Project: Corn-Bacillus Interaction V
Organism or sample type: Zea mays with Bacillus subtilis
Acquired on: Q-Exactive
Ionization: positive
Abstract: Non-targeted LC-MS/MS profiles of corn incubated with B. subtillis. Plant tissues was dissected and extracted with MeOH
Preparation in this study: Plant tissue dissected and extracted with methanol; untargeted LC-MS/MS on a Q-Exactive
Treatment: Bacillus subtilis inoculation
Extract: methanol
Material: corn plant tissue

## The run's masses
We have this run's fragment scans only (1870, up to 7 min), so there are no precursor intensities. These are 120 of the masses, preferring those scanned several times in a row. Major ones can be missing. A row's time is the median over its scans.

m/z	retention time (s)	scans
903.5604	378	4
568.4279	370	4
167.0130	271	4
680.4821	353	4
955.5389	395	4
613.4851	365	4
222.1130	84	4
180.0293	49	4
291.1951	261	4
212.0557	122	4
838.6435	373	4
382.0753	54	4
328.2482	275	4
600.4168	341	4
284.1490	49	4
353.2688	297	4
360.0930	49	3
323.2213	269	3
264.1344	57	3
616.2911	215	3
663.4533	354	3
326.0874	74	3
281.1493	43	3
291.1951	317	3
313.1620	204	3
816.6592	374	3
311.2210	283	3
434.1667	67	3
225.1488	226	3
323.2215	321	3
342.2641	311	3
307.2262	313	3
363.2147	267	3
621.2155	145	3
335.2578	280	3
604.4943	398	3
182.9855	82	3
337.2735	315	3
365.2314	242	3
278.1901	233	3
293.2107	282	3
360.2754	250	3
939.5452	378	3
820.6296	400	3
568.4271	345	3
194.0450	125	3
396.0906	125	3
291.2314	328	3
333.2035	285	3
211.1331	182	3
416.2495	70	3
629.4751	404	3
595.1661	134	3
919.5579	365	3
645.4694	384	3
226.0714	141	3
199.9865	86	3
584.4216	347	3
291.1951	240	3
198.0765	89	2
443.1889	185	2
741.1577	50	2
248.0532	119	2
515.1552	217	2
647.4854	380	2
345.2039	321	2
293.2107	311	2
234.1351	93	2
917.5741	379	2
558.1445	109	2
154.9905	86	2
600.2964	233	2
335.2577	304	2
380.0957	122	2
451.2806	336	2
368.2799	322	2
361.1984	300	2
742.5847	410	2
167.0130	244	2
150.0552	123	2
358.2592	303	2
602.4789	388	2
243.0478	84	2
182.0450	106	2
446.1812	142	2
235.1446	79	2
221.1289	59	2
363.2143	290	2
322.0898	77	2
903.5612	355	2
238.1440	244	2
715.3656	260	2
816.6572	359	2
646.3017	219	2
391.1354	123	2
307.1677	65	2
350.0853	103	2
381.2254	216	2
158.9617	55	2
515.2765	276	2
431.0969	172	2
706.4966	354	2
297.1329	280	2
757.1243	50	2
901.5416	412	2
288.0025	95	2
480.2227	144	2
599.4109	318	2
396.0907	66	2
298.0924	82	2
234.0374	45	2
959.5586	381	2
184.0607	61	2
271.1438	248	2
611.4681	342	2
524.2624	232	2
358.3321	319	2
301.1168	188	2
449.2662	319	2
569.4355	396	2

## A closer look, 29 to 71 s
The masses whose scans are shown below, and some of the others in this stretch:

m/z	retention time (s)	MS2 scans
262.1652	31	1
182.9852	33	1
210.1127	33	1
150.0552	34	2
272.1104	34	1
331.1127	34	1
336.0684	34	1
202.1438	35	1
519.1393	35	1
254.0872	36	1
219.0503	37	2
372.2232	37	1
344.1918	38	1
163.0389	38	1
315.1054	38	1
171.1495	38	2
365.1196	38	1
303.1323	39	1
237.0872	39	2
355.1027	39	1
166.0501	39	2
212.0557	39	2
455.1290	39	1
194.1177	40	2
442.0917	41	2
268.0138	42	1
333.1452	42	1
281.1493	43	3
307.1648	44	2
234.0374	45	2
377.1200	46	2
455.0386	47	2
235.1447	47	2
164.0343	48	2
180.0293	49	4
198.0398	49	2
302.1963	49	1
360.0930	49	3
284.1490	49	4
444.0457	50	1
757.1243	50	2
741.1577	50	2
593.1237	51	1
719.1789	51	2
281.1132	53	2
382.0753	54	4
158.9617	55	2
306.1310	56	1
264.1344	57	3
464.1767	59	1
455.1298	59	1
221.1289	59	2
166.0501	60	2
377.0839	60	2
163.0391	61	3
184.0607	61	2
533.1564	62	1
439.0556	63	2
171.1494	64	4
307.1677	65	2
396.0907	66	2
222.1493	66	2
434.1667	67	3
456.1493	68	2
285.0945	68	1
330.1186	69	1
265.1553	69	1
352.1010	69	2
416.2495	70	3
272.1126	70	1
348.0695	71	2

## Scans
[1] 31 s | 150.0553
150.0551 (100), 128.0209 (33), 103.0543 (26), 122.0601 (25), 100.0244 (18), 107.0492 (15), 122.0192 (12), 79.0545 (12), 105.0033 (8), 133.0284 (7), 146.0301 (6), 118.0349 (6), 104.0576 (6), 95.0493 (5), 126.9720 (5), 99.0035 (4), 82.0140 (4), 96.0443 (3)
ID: Ion formula C8H8NO2+; adduct and structure open.

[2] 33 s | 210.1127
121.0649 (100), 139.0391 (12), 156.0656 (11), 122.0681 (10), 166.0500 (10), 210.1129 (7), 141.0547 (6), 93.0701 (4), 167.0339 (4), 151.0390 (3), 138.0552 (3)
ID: C11H16NO3+; most likely C11H15NO3 as [M+H]+. No structure assigned. Confidence 0.91.
Fragment ions: 210.1129: C11H16NO3+ precursor; 166.0500: C8H8NO3+; 156.0656: C7H10NO3+; 141.0547: C7H9O3+; 139.0391: C7H7O3+; 121.0649: C8H9O+; 93.0701: C7H9+

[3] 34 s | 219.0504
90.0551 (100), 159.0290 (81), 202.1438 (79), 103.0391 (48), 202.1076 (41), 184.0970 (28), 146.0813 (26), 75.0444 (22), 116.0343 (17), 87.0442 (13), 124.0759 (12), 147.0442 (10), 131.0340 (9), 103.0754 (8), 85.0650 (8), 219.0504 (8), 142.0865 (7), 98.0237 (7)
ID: Ion formula probably C8H11O7+. This scan alone may not settle the call. Some main peaks are unassigned, so the spectrum may be mixed.

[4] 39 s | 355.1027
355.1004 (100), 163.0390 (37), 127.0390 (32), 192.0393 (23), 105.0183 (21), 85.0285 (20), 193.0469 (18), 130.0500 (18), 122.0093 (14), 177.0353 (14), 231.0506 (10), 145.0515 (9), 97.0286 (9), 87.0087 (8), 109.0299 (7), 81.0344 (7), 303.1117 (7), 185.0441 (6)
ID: Ion formula C16H19O9+; adduct and structure open. Confidence 0.95.
Fragment ions: 355.1004: C16H19O9+ precursor; 231.0506: C9H11O7+; 185.0441: C8H9O5+; 163.0390: C9H7O3+; 127.0390: C6H7O3+; 105.0183: C3H5O4+; 97.0286: C5H5O2+; 87.0087: C3H3O3+; 85.0285: C4H5O2+; 81.0344: C5H5O+

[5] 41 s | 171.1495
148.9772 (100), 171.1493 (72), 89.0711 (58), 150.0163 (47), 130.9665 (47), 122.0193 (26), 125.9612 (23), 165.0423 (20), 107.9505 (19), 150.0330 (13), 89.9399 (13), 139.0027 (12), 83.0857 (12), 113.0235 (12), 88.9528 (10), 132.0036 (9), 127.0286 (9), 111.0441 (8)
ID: Ion formula probably C9H19N2O+. This spectrum alone may not be enough to confirm it. Some main peaks are unassigned, so the spectrum may be mixed.

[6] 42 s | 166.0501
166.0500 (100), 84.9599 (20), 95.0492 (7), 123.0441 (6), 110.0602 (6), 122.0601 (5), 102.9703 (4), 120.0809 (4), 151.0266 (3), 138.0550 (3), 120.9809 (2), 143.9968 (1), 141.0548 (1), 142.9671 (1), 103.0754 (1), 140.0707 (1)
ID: Ion formula probably C8H8NO3+. May be an in-source fragment. Confidence 0.64.
Fragment ions: 166.0500: C8H8NO3+ precursor; 151.0266: C7H5NO3+•; 138.0550: C7H8NO2+; 123.0441: C7H7O2+; 122.0601: C7H8NO+; 110.0602: C6H8NO+; 95.0492: C6H7O+

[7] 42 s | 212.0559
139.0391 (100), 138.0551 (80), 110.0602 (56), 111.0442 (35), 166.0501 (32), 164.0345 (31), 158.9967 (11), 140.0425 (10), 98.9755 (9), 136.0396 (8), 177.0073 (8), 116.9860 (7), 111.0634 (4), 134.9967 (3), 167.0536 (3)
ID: [M+H]+ of C9H9NO5, probably DIMBOA, COc1ccc2c(c1)OC(O)C(=O)N2O. Confidence 0.73.
Fragment ions: 166.0501: C8H8NO3+; 164.0345: C8H6NO3+; 139.0391: C7H7O3+; 138.0551: C7H8NO2+; 136.0396: C7H6NO2+; 111.0442: C6H7O2+; 110.0602: C6H8NO+
Chance of each structure for C9H9NO5 [M+H]+: DIMBOA, COc1ccc2c(c1)OC(O)C(=O)N2O (73%); 2,5-dihydroxy-7-methoxy-4H-1,4-benzoxazin-3-one, COc1cc(O)c2c(c1)OC(O)C(=O)N2 (3%); none of these (24%)

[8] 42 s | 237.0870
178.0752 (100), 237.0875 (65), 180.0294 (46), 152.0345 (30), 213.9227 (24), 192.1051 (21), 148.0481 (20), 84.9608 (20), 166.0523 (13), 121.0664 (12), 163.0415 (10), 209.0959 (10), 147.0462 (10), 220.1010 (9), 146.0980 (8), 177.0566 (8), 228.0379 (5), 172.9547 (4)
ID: Ion formula probably C11H13N2O4+. This scan alone may not settle the call.

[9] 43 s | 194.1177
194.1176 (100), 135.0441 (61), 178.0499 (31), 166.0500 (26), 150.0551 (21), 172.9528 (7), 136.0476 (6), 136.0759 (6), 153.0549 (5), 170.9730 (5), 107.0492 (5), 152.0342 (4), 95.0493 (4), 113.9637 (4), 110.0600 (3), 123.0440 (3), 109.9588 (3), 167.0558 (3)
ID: C11H16NO2+; most likely C11H15NO2 as [M+H]+. No structure assigned. Confidence 0.70.
Fragment ions: 194.1176: C11H16NO2+ precursor; 150.0551: C8H8NO2+; 136.0759: C8H10NO+; 135.0441: C8H7O2+; 123.0440: C7H7O2+; 110.0600: C6H8NO+; 107.0492: C7H7O+; 95.0493: C6H7O+

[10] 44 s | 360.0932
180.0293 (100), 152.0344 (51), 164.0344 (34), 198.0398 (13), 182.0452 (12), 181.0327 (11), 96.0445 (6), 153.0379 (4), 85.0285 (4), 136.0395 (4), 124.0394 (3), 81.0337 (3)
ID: [M+H]+ of C14H17NO10; a weak lead is TRIBOA-glucoside, O=C1C(OC2OC(CO)C(O)C(O)C2O)Oc2cc(O)ccc2N1O or something close to it. Confidence 0.54.
Fragment ions: 198.0398: C8H8NO5+; 182.0452: C8H8NO4+; 180.0293: C8H6NO4+; 164.0344: C8H6NO3+; 152.0344: C7H6NO3+; 136.0395: C7H6NO2+; 96.0445: C5H6NO+; 85.0285: C4H5O2+

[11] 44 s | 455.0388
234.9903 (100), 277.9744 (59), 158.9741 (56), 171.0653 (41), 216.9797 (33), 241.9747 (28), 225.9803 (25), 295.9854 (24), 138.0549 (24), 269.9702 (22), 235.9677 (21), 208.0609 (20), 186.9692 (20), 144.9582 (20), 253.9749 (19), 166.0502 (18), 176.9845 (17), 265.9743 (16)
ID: Reads as inorganic or metal-containing ion. This scan alone may not settle the call. Confidence 0.75.

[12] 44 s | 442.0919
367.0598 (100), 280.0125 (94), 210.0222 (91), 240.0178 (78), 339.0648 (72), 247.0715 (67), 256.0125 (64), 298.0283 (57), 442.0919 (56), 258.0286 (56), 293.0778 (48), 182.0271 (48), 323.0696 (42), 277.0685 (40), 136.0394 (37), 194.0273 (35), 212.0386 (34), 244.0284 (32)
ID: Losses from the precursor: C2H5NO2 to 367.0598. Candidate ion formulas, none certain: C17H20N3O9S+, score 0.39.

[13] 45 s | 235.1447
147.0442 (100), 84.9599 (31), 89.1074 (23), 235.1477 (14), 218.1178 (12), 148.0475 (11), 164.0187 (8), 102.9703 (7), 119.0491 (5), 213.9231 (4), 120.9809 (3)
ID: [M+H]+ of C13H18N2O2, probably Coumaroyl putrescin, NCCCCNC(=O)C=Cc1ccc(O)cc1. Confidence 0.75. Likely class: Cinnamic acids and derivatives.
Fragment ions: 218.1178: C13H16NO2+; 147.0442: C9H7O2+ coumaroyl acylium; 119.0491: C8H7O+; 89.1074: C4H13N2+
Chance of each structure for C13H18N2O2 [M+H]+: Coumaroyl putrescin, NCCCCNC(=O)C=Cc1ccc(O)cc1 (75%); none of these (25%)

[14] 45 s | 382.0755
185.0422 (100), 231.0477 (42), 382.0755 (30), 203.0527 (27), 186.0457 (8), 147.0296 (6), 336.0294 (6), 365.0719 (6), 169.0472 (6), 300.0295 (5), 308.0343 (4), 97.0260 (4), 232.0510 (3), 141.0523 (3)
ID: Elutes with scan 10, and together they fit one molecule, C14H17NO10, as [M+H]+ there and [M+Na]+ here. So this ion is probably C14H17NNaO10+.
Fragment ions: 382.0755: C14H17NNaO10+ precursor; 231.0477: C7H12NaO7+; 203.0527: C6H12NaO6+; 185.0422: C6H10NaO5+; 169.0472: C6H10NaO4+; 147.0296: C5H7O5+

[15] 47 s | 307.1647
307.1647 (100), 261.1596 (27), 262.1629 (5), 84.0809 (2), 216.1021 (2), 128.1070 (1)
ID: Ion formula probably C16H23N2O4+. This scan alone may not settle the call. Confidence 0.80.
Fragment ions: 307.1647: C16H23N2O4+ precursor; 261.1596: C15H21N2O2+; 216.1021: C13H14NO2+; 128.1070: C7H14NO+; 84.0809: C5H10N+

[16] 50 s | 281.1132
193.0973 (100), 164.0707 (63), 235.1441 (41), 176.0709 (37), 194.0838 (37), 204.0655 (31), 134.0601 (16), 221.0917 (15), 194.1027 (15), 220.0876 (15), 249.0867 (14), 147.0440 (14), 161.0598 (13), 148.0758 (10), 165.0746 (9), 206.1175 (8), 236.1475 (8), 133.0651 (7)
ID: Ion formula probably C13H17N2O5+. Confidence 0.61.
Fragment ions: 249.0867: C12H13N2O4+; 221.0917: C11H13N2O3+; 206.1175: C12H16NO2+; 204.0655: C11H10NO3+; 193.0973: C10H13N2O2+; 176.0709: C10H10NO2+; 164.0707: C9H10NO2+; 161.0598: C10H9O2+; 148.0758: C9H10NO+; 147.0440: C9H7O2+; 134.0601: C8H8NO+; 133.0651: C9H9O+

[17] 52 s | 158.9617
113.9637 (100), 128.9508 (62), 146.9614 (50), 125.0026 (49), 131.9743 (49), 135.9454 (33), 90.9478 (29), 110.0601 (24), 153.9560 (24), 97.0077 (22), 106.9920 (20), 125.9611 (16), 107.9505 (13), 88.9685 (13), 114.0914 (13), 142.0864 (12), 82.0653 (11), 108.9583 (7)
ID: Reads as salt cluster ion. Confidence 0.80.

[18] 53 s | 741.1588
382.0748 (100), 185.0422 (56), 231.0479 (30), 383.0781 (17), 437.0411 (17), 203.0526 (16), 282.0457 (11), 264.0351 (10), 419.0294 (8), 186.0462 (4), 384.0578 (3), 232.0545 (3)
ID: Appears at about the same time as scan 10, and the two masses fit one molecule, C14H17NO10, as [M+H]+ there and [2M+Na]+ here. That would make the ion C28H34N2NaO20+.
Fragment ions: 282.0457: C8H12NO10+; 264.0351: C8H10NO9+; 231.0479: C7H12NaO7+; 203.0526: C6H12NaO6+; 185.0422: C6H10NaO5+

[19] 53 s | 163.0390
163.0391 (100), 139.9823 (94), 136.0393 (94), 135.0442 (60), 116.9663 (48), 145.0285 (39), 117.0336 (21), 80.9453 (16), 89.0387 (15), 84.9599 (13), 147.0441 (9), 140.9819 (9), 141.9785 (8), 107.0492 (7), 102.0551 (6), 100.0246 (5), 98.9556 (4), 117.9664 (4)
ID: Ion formula probably C9H7O3+. Some main peaks are unassigned, so the spectrum may be mixed.

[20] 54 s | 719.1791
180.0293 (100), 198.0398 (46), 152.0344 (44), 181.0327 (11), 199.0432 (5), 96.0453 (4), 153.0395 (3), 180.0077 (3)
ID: Elutes with scan 10, and the two masses fit one molecule, C14H17NO10, as [M+H]+ there and [2M+H]+ here. That would make the ion C28H35N2O20+.
Fragment ions: 198.0398: C8H8NO5+; 180.0293: C8H6NO4+; 152.0344: C7H6NO3+

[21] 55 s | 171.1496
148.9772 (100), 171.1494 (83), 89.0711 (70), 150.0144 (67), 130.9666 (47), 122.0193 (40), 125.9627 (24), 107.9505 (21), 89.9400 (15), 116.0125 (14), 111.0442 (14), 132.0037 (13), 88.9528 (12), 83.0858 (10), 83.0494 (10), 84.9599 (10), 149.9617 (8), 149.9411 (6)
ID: Ion formula probably C9H19N2O+. This scan alone may not settle the call. Some main peaks are unassigned, so the spectrum may be mixed.

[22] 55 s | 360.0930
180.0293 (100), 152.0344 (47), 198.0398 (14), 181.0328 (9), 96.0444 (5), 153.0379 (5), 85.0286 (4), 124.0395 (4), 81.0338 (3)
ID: [M+H]+ of C14H17NO10; a weak lead is TRIBOA-glucoside, O=C1C(OC2OC(CO)C(O)C(O)C2O)Oc2cc(O)ccc2N1O or something close to it. Confidence 0.54.
Fragment ions: 198.0398: C8H8NO5+; 180.0293: C8H6NO4+; 152.0344: C7H6NO3+; 96.0444: C5H6NO+

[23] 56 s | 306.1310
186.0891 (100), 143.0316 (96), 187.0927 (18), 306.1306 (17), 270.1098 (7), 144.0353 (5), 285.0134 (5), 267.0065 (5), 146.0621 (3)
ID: C14H21NNaO5+; most likely C14H21NO5 as [M+Na]+. No structure assigned. Confidence 1.00.
Fragment ions: 306.1306: C14H21NNaO5+ precursor; 186.0891: C10H13NNaO+; 143.0316: C4H8NaO4+
Chance of each structure for C14H21NO5 [M+Na]+: 3,4,5,6-tetrahydroxy-2-(2-phenylethylamino)hexanal, O=CC(NCCc1ccccc1)C(O)C(O)C(O)CO (19%); none of these (81%)

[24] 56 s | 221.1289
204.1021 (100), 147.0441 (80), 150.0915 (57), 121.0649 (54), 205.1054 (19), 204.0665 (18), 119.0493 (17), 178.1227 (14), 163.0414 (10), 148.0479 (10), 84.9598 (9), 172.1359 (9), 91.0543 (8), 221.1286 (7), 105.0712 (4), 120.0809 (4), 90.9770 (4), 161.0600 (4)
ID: Tentatively N-(3-aminopropyl)-3-(4-hydroxyphenyl)prop-2-enimidic acid, NCCCNC(=O)C=Cc1ccc(O)cc1 (C12H16N2O2, [M+H]+). Confidence 0.66. Likely class: Cinnamic acids and derivatives.
Fragment ions: 221.1286: C12H17N2O2+ precursor; 204.1021: C12H14NO2+; 178.1227: C11H16NO+; 150.0915: C9H12NO+; 147.0441: C9H7O2+; 121.0649: C8H9O+; 120.0809: C8H10N+; 119.0493: C8H7O+; 91.0543: C7H7+
Chance of each structure for C12H16N2O2 [M+H]+: N-(3-aminopropyl)-3-(4-hydroxyphenyl)prop-2-enimidic acid, NCCCNC(=O)C=Cc1ccc(O)cc1 (66%); none of these (34%)

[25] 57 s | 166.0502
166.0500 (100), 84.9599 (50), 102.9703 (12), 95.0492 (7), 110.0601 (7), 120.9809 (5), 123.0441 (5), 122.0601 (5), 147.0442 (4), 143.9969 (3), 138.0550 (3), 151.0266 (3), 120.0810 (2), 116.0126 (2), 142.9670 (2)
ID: Reads as calcium adduct ion (CaC2H12N3O3+). Confidence 0.59.

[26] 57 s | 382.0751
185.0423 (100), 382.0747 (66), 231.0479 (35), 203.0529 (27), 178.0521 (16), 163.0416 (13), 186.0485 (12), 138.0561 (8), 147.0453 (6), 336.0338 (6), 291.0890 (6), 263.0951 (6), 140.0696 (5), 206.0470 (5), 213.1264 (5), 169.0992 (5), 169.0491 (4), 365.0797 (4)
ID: This mass peaks at the same time as that of scan 10, and the two masses fit one molecule, C14H17NO10, as [M+H]+ there and [M+Na]+ here. The ion is then C14H17NNaO10+.
Fragment ions: 382.0747: C14H17NNaO10+ precursor; 336.0338: C12H11NNaO9+; 231.0479: C7H12NaO7+; 203.0529: C6H12NaO6+; 185.0423: C6H10NaO5+; 169.0491: C8H9O4+; 140.0696: C7H10NO2+

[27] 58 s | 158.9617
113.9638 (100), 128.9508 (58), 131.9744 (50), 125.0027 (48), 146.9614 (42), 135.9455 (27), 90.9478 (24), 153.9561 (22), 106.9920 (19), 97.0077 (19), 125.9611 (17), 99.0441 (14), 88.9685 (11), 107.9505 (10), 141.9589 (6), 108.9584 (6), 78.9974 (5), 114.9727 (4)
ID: Reads as salt cluster ion. Confidence 0.80.

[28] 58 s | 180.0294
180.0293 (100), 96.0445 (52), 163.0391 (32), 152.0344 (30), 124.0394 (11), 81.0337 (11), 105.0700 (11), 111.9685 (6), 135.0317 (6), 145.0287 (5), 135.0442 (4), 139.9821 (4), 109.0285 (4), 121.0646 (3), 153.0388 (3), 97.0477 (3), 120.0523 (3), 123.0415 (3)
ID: Ion formula C8H6NO4+; adduct and structure open. This scan alone may not settle the call. Confidence 0.96.
Fragment ions: 180.0293: C8H6NO4+ precursor; 152.0344: C7H6NO3+; 135.0317: C7H5NO2+•; 124.0394: C6H6NO2+; 109.0285: C6H5O2+; 96.0445: C5H6NO+; 81.0337: C5H5O+
Chance of each structure: 7-hydroxy-4H-1,4-benzoxazine-2,3-dione, O=c1[nH]c2ccc(O)cc2oc1=O as [M+H]+ (8%); TRIBOA, O=C1C(O)Oc2cc(O)ccc2N1O as [M+H-H2O]+ (5%); none of these (87%)

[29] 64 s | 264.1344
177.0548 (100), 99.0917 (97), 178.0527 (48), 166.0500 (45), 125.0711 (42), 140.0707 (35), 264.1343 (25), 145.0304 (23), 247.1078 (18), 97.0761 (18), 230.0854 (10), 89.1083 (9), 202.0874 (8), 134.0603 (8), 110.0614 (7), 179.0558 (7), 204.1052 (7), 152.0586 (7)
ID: C13H18N3O3+; most likely C13H17N3O3 as [M+H]+. No structure assigned. Confidence 0.83.
Fragment ions: 264.1343: C13H18N3O3+ precursor; 247.1078: C13H15N2O3+; 202.0874: C12H12NO2+; 177.0548: C10H9O3+; 166.0500: C8H8NO3+; 140.0707: C7H10NO2+; 134.0603: C8H8NO+; 125.0711: C6H9N2O+; 99.0917: C5H11N2+; 97.0761: C5H9N2+; 89.1083: C4H13N2+

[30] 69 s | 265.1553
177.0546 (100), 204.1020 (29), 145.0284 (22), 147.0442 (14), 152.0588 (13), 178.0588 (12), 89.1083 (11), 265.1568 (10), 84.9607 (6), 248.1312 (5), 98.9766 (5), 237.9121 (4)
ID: Level 3: C14H20N2O3 | [M+H]+ | Feruloylputrescine or isomer | COc1cc(C=CC(=O)NCCCCN)ccc1O. (Cinnamic acids and derivatives).
Fragment ions: 265.1568: C14H21N2O3+ precursor; 177.0546: C10H9O3+; 147.0442: C9H7O2+; 145.0284: C9H5O2+; 89.1083: C4H13N2+

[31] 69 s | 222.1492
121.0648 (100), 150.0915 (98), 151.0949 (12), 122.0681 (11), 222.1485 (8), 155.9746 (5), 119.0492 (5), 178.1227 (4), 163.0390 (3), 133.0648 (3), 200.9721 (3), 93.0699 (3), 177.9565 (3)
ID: Ion formula C13H20NO2+; adduct and structure open. Confidence 1.00.
Fragment ions: 222.1485: C13H20NO2+ precursor; 178.1227: C11H16NO+; 150.0915: C9H12NO+; 121.0648: C8H9O+; 119.0492: C8H7O+

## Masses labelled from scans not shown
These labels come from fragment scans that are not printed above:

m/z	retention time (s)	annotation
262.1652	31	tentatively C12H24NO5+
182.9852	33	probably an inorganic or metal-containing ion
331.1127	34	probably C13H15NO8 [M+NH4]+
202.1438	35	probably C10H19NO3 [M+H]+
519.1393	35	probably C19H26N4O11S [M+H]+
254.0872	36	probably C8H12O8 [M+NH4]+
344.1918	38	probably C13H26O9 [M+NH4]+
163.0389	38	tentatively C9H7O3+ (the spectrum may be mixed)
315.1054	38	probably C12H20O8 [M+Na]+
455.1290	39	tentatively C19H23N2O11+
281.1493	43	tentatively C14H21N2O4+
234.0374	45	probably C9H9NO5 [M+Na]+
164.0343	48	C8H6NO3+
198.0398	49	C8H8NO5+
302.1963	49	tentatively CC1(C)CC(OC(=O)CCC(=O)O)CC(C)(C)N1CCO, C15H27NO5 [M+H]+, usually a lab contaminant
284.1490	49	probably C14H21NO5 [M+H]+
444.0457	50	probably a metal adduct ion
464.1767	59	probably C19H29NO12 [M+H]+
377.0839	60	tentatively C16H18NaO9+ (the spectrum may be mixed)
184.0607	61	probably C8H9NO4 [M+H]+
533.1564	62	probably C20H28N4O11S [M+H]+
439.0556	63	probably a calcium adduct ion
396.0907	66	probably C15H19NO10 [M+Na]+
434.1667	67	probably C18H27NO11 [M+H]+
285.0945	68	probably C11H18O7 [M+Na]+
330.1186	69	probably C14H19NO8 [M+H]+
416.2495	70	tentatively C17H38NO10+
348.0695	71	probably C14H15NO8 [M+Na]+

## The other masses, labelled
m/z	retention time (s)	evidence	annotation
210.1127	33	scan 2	probably C11H15NO3 [M+H]+
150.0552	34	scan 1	probably C8H8NO2+
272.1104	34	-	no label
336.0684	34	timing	probably [M+Na]+ of the molecule that gives 331.1127 (C13H15NO8)
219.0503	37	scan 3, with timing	probably [M+H-H2O]+ of the molecule that gives 254.0872 (C8H12O8)
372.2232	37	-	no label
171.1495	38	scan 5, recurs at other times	tentatively C9H19N2O+ (the spectrum may be mixed) (perhaps background, or a peak's tail)
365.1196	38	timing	probably [M+K]+ of the molecule that gives 344.1918 (C13H26O9)
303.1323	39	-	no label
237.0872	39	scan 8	tentatively C11H13N2O4+
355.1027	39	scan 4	C16H19O9+
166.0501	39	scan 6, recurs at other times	tentatively C8H8NO3+ (perhaps background, or a peak's tail)
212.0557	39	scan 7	likely DIMBOA, C9H9NO5 [M+H]+
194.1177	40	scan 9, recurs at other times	probably C11H15NO2 [M+H]+ (perhaps background, or a peak's tail)
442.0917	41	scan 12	no label
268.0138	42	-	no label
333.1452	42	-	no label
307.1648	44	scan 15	tentatively C16H23N2O4+
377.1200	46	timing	probably [M+NH4]+ of the molecule that gives 360.0930 (tentatively TRIBOA-glucoside or an isomer)
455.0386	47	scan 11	probably an inorganic or metal-containing ion
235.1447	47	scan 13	likely Coumaroyl putrescin, C13H18N2O2 [M+H]+
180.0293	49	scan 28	probably C8H6NO4+
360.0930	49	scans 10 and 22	tentatively TRIBOA-glucoside or an isomer, C14H17NO10 [M+H]+
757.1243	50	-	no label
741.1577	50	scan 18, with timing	probably [2M+Na]+ of the molecule that gives 360.0930 (tentatively TRIBOA-glucoside or an isomer)
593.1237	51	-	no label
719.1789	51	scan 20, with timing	probably [2M+H]+ of the molecule that gives 360.0930 (tentatively TRIBOA-glucoside or an isomer)
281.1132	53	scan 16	tentatively C13H17N2O5+
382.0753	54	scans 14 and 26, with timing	probably [M+Na]+ of the molecule that gives 360.0930 (tentatively TRIBOA-glucoside or an isomer)
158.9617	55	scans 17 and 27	probably a salt cluster ion
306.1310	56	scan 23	probably C14H21NO5 [M+Na]+
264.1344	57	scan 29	probably C13H17N3O3 [M+H]+
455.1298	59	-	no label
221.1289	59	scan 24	tentatively N-(3-aminopropyl)-3-(4-hydroxyphenyl)prop-2-enimidic acid, C12H16N2O2 [M+H]+
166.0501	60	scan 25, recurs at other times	probably a calcium adduct ion (perhaps background, or a peak's tail)
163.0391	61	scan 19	tentatively C9H7O3+ (the spectrum may be mixed)
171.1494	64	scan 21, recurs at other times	tentatively C9H19N2O+ (the spectrum may be mixed) (perhaps background, or a peak's tail)
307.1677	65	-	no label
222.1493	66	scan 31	C13H20NO2+
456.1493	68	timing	probably [M+Na]+ of the molecule that gives 434.1667 (C18H27NO11)
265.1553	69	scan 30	tentatively Feruloylputrescine or an isomer, C14H20N2O3 [M+H]+
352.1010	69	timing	probably [M+Na]+ of the molecule that gives 330.1186 (C14H19NO8)
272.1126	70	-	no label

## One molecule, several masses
- At 34 s, 2 masses probably come from one molecule, C13H15NO8: 331.1127 [M+NH4]+ and 336.0684 [M+Na]+.
- At 36 s, 2 masses probably come from one molecule, C8H12O8: 254.0872 [M+NH4]+ and 219.0503 [M+H-H2O]+.
- At 38 s, 2 masses probably come from one molecule, C13H26O9: 344.1918 [M+NH4]+ and 365.1196 [M+K]+.
- At 49 s, 5 masses probably come from one molecule, tentatively TRIBOA-glucoside or an isomer (C14H17NO10): 360.0930 [M+H]+, 382.0753 [M+Na]+, 377.1200 [M+NH4]+, 719.1789 [2M+H]+ and 741.1577 [2M+Na]+.
- At 67 s, 2 masses probably come from one molecule, C18H27NO11: 434.1667 [M+H]+ and 456.1493 [M+Na]+.
- At 69 s, 2 masses probably come from one molecule, C14H19NO8: 330.1186 [M+H]+ and 352.1010 [M+Na]+.